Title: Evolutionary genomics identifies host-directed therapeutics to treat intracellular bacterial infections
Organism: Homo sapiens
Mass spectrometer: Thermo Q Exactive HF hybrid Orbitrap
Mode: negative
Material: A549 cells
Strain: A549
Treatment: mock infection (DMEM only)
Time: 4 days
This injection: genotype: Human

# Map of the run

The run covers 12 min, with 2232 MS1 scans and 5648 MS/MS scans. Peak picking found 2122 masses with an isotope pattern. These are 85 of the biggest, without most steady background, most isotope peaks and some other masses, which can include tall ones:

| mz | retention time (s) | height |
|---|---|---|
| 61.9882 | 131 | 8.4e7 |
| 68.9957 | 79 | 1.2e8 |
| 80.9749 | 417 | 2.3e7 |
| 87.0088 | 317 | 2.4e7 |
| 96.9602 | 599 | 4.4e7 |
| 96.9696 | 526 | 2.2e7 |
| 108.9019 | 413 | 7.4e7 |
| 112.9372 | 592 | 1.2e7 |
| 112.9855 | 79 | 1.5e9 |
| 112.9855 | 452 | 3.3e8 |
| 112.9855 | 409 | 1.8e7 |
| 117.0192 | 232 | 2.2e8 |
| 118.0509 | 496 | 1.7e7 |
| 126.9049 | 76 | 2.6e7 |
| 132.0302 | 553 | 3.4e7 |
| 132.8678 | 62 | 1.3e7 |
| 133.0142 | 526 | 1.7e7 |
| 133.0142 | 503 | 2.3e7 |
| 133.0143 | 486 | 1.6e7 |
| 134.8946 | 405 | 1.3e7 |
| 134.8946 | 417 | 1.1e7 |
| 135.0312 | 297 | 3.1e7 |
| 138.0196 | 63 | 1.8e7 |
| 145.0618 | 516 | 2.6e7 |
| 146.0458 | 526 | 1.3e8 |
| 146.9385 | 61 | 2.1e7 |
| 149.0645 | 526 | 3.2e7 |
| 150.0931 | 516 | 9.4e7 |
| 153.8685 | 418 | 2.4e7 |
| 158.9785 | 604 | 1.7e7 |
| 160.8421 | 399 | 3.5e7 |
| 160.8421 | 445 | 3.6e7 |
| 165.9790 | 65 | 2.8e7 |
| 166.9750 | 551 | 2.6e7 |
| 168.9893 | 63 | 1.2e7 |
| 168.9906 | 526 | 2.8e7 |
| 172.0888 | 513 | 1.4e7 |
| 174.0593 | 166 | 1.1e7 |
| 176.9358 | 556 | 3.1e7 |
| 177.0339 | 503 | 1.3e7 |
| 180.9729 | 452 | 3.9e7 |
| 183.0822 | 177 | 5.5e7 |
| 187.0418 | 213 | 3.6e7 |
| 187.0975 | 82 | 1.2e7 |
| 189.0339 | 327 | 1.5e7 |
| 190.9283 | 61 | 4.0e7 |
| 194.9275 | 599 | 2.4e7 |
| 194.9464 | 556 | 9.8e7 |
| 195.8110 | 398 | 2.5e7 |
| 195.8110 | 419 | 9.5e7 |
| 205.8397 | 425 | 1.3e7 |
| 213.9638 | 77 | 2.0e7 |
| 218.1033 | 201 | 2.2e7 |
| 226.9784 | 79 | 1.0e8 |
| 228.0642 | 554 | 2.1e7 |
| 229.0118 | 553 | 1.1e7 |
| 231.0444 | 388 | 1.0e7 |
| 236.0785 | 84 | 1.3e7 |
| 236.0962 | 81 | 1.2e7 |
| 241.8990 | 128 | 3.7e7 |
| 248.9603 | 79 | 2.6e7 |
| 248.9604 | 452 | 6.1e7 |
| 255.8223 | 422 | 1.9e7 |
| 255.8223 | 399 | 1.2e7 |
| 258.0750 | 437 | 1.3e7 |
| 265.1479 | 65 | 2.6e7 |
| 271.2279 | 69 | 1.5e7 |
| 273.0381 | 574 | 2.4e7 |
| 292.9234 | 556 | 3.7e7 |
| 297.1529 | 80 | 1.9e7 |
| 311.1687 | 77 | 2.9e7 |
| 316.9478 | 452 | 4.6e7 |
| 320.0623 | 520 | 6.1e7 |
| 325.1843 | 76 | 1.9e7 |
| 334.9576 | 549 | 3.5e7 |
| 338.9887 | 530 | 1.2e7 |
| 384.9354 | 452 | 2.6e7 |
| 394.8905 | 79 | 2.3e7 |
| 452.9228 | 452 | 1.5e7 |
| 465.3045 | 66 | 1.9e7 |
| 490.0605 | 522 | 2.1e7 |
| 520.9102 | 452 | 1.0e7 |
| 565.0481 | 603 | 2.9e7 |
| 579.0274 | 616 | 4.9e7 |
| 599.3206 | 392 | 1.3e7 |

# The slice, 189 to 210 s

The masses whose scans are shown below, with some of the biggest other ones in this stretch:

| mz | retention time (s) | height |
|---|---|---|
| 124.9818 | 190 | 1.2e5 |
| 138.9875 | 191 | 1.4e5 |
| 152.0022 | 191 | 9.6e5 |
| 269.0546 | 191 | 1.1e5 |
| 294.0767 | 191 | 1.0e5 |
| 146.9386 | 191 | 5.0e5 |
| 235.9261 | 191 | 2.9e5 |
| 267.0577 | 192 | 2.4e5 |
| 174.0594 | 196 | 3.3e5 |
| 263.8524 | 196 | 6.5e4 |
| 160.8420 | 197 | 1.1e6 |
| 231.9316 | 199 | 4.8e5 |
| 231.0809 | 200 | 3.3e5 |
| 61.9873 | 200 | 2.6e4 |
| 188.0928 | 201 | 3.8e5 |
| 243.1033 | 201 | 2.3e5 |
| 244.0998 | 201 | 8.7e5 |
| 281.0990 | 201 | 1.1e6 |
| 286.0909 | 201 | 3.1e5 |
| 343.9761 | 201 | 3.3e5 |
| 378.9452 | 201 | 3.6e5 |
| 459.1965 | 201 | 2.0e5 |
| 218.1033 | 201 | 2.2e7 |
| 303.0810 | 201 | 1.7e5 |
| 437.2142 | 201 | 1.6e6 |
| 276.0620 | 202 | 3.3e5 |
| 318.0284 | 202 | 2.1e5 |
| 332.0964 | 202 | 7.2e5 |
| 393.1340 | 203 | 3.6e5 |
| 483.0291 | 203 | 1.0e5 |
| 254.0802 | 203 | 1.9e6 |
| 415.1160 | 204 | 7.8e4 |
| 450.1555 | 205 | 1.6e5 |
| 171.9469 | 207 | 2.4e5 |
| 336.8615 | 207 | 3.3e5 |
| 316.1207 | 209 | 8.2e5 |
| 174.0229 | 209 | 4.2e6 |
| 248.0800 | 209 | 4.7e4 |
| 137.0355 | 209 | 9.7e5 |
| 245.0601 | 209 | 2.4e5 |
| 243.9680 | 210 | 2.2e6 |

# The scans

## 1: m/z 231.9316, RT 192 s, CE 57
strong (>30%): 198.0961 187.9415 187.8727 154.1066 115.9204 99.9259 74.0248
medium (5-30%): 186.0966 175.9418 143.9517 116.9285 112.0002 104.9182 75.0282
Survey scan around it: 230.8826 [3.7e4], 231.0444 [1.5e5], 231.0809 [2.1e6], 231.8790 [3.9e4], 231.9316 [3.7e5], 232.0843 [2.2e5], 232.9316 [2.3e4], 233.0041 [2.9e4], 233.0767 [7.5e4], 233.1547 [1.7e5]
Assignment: Reads as inorganic or metal-containing ion. Confidence 0.80.

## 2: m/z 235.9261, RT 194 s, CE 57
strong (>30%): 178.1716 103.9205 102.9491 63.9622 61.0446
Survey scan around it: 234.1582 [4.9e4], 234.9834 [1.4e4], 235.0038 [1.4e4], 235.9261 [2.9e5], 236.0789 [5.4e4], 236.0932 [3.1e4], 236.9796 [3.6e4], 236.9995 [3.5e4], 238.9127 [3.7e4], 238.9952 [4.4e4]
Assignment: Reads as inorganic or metal-containing ion. Confidence 0.65.

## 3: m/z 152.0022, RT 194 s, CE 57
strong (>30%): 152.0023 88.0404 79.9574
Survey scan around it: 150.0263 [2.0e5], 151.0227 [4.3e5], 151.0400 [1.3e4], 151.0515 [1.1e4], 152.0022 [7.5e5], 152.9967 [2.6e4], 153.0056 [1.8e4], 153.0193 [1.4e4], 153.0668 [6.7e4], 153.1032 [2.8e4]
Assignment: C3H6NO4S-; most likely C3H7NO4S as [M-H]-. No structure assigned. Confidence 0.99.
Assigned peaks:
  88.0404 C3H6NO2- (O2S lost)
  152.0023 C3H6NO4S- precursor
Possible structures for C3H7NO4S [M-H]- (probability):
  2-amino-1-oxopropane-1-sulfonic acid, CC(N)C(=O)S(=O)(=O)O, p=32%
  dimethylamino(oxo)methanesulfonic acid, CN(C)C(=O)S(=O)(=O)O, p=13%
  2-(methylamino)-2-oxoethanesulfonic acid, CNC(=O)CS(=O)(=O)O, p=7%
  something else, p=48%

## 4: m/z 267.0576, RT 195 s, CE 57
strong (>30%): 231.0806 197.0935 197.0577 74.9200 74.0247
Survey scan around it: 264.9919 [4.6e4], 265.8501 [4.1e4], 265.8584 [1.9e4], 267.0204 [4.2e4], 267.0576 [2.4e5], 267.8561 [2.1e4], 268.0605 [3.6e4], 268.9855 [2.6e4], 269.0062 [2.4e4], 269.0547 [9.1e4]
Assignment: C9H16ClN2O3S-; most likely C9H16N2O3S as [M+Cl]-. No structure assigned. This ion alone may not settle the call. Confidence 0.91.
Assigned peaks:
  74.0247 C2H4NO2-
  197.0935 C9H13N2O3-
  231.0806 C9H15N2O3S- (HCl lost)

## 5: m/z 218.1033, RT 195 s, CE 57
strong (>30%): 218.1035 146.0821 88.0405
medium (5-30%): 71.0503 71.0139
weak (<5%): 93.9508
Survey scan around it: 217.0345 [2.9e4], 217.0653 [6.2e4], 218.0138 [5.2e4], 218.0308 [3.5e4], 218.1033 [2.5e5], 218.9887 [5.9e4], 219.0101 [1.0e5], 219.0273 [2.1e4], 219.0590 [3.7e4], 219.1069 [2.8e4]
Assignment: Composition C9H16NO5-; not identified further. Confidence 1.00. Likely class: Organooxygen compounds.
Assigned peaks:
  71.0139 C3H3O2-
  71.0503 C4H7O-
  88.0405 C3H6NO2-
  146.0821 C6H12NO3- (C3H4O2 lost)
  218.1035 C9H16NO5- precursor

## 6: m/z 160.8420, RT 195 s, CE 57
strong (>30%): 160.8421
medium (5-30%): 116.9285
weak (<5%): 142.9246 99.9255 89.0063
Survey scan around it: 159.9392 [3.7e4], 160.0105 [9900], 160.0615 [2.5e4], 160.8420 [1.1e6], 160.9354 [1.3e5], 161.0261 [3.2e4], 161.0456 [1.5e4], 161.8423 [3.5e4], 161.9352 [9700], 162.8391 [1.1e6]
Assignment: Reads as inorganic or metal-containing ion. A better scan would help confirm this. Confidence 0.77.

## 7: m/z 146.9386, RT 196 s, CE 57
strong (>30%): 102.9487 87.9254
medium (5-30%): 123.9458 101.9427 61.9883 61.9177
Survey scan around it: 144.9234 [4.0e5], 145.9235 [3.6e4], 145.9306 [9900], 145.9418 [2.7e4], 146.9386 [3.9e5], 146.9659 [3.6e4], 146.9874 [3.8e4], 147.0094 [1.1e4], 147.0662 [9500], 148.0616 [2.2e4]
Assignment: Likely iron adduct ion: FeC2H3O4-. Confidence 0.96.

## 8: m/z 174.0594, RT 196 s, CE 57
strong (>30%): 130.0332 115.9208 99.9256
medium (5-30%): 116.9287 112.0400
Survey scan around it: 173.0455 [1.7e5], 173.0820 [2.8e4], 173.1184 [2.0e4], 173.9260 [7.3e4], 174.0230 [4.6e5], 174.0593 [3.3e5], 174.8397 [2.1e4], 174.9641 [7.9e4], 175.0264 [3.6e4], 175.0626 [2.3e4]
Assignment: C7H12NO2S-; most likely C7H13NO2S as [M-H]-. No structure assigned. Confidence 0.74. The spectrum may be mixed.
Assigned peaks:
  112.0400 C5H6NO2- (C2H6S lost)
  130.0332 C5H8NOS- (C2H4O lost)

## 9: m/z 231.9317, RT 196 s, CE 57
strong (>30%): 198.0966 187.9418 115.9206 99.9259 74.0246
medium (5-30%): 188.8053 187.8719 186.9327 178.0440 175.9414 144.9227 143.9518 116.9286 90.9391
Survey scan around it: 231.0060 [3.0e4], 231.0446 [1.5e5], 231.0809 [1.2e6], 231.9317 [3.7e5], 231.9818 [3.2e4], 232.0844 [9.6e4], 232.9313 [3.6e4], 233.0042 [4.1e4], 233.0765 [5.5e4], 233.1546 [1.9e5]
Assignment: Reads as inorganic or metal-containing ion. Confidence 0.80.

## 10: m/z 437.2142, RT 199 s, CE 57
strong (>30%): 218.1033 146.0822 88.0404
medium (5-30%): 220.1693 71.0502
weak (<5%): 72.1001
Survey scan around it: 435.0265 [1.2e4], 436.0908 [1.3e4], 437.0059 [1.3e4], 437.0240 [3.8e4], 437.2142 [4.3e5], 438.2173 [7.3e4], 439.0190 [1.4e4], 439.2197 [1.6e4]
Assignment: Comes out with scan 5, and together they fit one molecule, C9H17NO5, as [M-H]- there and [2M-H]- here. The ion is then C18H33N2O10-.
Assigned peaks:
  71.0502 C4H7O-
  88.0404 C3H6NO2-
  146.0822 C6H12NO3-
  218.1033 C9H16NO5-

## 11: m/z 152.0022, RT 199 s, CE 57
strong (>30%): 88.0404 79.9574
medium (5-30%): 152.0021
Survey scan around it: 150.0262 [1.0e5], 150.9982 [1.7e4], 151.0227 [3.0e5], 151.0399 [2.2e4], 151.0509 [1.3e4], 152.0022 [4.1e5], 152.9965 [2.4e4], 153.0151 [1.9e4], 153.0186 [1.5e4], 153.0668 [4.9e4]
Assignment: C3H6NO4S-; most likely C3H7NO4S as [M-H]-. No structure assigned. Confidence 0.91.
Assigned peaks:
  88.0404 C3H6NO2- (O2S lost)
  152.0021 C3H6NO4S- precursor
Possible structures for C3H7NO4S [M-H]- (probability):
  2-(methylamino)-2-oxoethanesulfonic acid, CNC(=O)CS(=O)(=O)O, p=33%
  1-amino-1-oxopropane-2-sulfonic acid, CC(C(N)=O)S(=O)(=O)O, p=5%
  something else, p=62%

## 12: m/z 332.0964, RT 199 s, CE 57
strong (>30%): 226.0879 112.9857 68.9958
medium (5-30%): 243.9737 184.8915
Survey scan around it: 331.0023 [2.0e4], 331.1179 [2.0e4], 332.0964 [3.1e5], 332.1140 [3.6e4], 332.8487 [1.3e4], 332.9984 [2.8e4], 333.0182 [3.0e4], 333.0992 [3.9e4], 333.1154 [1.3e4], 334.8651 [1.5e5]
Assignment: Elutes with scan 5, and together they fit one molecule, C9H17NO5, as [M-H]- there and [M+CF3COO]- here. That would make the ion C11H17F3NO7-.
Assigned peaks:
  68.9958 CF3-
  112.9857 C2F3O2-

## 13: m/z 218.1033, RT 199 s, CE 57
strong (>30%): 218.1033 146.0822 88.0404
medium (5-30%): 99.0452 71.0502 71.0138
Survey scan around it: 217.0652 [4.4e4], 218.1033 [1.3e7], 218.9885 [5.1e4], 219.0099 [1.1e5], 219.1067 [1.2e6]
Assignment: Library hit: pantothenic acid; C9H17NO5; [M-H]-; CC(C)(CO)C(O)C(=O)NCCC(=O)O.
Assigned peaks:
  71.0138 C3H3O2-
  71.0502 C4H7O- from *C(C)(C)CO
  88.0404 C3H6NO2-
  99.0452 C5H7O2-
  146.0822 C6H12NO3- from *NC(=O)C(O)C(C)(C)CO
  218.1033 C9H16NO5- precursor

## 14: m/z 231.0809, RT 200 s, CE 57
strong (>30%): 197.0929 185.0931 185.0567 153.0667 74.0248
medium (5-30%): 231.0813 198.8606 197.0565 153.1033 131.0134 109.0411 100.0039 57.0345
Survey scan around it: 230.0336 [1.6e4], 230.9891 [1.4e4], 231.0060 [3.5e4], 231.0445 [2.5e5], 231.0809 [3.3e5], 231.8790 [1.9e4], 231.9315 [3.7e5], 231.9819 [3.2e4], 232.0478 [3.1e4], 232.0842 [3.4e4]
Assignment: C9H15N2O3S-; most likely C9H16N2O3S as [M-H]-. No structure assigned. Confidence 0.99.
Assigned peaks:
  57.0345 C3H5O-
  74.0248 C2H4NO2-
  100.0039 C3H2NO3-
  109.0411 C5H5N2O-
  153.0667 C7H9N2O2- (C2H6OS lost)
  153.1033 C8H13N2O- (CH2O2S lost)
  185.0931 C8H13N2O3- (CH2S lost)
  197.0929 C9H13N2O3- (H2S lost)
  231.0813 C9H15N2O3S- precursor
Possible structures for C9H16N2O3S [M-H]- (probability):
  CCCC1NC(C(=O)NCC(=O)O)CS1 (in silico), p=8%
  CC(C)C1NC(C(=O)NCC(=O)O)CS1 (in silico), p=8%
  something else, p=84%

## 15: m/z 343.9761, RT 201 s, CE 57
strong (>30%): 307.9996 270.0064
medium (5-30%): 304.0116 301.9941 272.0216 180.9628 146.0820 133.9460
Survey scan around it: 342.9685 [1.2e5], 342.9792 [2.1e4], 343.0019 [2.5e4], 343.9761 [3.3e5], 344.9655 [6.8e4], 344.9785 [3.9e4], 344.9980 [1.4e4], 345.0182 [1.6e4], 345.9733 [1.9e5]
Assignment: Losses from the precursor: HCl to 307.9996. No formula scored well. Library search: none.

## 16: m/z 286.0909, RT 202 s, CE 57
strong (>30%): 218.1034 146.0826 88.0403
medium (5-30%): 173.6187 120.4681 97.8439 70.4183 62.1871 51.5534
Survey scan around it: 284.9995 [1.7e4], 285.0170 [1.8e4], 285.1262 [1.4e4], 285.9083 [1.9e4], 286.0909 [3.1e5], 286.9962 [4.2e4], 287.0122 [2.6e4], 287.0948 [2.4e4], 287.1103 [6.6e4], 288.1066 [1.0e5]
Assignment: Appears at about the same time as scan 13, and the two masses fit one molecule, C9H17NO5, as [M-H]- there and [M-H+HCOONa]- here. [M-H+HCOONa]- of C9H17NO5, probably pantothenic acid, CC(C)(CO)C(O)C(=O)NCCC(=O)O. This ion alone may not settle the call. Confidence 0.88.
Assigned peaks:
  88.0403 C3H6NO2-
  146.0826 C6H12NO3- from *NC(=O)C(O)C(C)(C)CO
  218.1034 C9H16NO5- (CHNaO2 lost)

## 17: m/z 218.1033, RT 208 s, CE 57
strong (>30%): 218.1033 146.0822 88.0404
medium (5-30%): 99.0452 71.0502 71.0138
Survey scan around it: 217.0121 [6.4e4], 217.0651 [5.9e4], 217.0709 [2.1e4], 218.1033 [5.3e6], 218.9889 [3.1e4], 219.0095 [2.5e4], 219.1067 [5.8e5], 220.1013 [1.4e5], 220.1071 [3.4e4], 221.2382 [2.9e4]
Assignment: C9H17NO5, seen as [M-H]-. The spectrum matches pantothenic acid, CC(C)(CO)C(O)C(=O)NCCC(=O)O (MSI level 2). Regioisomers cannot be ruled out by MS2.
Assigned peaks:
  71.0138 C3H3O2-
  71.0502 C4H7O- from *C(C)(C)CO
  88.0404 C3H6NO2-
  99.0452 C5H7O2-
  146.0822 C6H12NO3- from *NC(=O)C(O)C(C)(C)CO
  218.1033 C9H16NO5- precursor

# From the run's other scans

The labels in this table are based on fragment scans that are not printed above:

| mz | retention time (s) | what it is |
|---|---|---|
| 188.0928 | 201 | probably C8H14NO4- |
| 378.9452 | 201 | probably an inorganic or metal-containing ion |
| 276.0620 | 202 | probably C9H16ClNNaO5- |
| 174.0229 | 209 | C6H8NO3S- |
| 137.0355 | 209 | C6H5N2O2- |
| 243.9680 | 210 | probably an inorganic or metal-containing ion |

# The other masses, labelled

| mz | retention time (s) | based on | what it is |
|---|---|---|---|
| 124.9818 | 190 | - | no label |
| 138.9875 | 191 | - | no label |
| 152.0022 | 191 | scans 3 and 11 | probably C3H7NO4S [M-H]- |
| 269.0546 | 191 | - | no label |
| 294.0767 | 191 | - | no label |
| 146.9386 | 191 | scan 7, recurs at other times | probably an iron adduct ion (perhaps background, or a peak's tail) |
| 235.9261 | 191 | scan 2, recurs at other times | probably an inorganic or metal-containing ion (perhaps background, or a peak's tail) |
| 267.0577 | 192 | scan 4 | probably C9H16N2O3S [M+Cl]- |
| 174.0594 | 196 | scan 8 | probably C7H13NO2S [M-H]- (the spectrum may be mixed) |
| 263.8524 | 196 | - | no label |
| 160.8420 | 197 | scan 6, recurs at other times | probably an inorganic or metal-containing ion (perhaps background, or a peak's tail) |
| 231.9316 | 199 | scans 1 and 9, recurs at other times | probably an inorganic or metal-containing ion (perhaps background, or a peak's tail) |
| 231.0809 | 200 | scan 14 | probably C9H16N2O3S [M-H]- |
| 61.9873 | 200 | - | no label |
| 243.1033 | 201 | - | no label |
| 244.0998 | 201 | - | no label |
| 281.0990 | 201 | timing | probably [M+NO3]- of the molecule that gives 218.1033 (putatively pantothenic acid) |
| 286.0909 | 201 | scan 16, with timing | probably [M-H+HCOONa]- of the molecule that gives 218.1033 (putatively pantothenic acid) |
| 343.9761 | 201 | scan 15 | no label |
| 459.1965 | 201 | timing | probably [2M+Na-2H]- of the molecule that gives 218.1033 (putatively pantothenic acid) |
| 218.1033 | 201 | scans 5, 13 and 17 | putatively pantothenic acid, C9H17NO5 [M-H]- |
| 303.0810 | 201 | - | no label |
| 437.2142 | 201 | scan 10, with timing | probably [2M-H]- of the molecule that gives 218.1033 (putatively pantothenic acid) |
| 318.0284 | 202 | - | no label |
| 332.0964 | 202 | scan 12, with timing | probably [M+CF3COO]- of the molecule that gives 218.1033 (putatively pantothenic acid) |
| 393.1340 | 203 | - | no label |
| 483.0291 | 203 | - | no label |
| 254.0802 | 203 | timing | probably [M+Cl]- of the molecule that gives 218.1033 (putatively pantothenic acid) |
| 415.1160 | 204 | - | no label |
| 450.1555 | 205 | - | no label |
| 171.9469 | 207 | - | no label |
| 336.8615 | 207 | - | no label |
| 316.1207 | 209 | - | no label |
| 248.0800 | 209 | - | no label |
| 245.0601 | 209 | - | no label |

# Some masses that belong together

- At 201 s, 7 masses probably come from one molecule, putatively pantothenic acid (C9H17NO5): 218.1033 [M-H]-, 254.0802 [M+Cl]-, 281.0990 [M+NO3]-, 286.0909 [M-H+HCOONa]-, 332.0964 [M+CF3COO]-, 437.2142 [2M-H]- and 459.1965 [2M+Na-2H]-.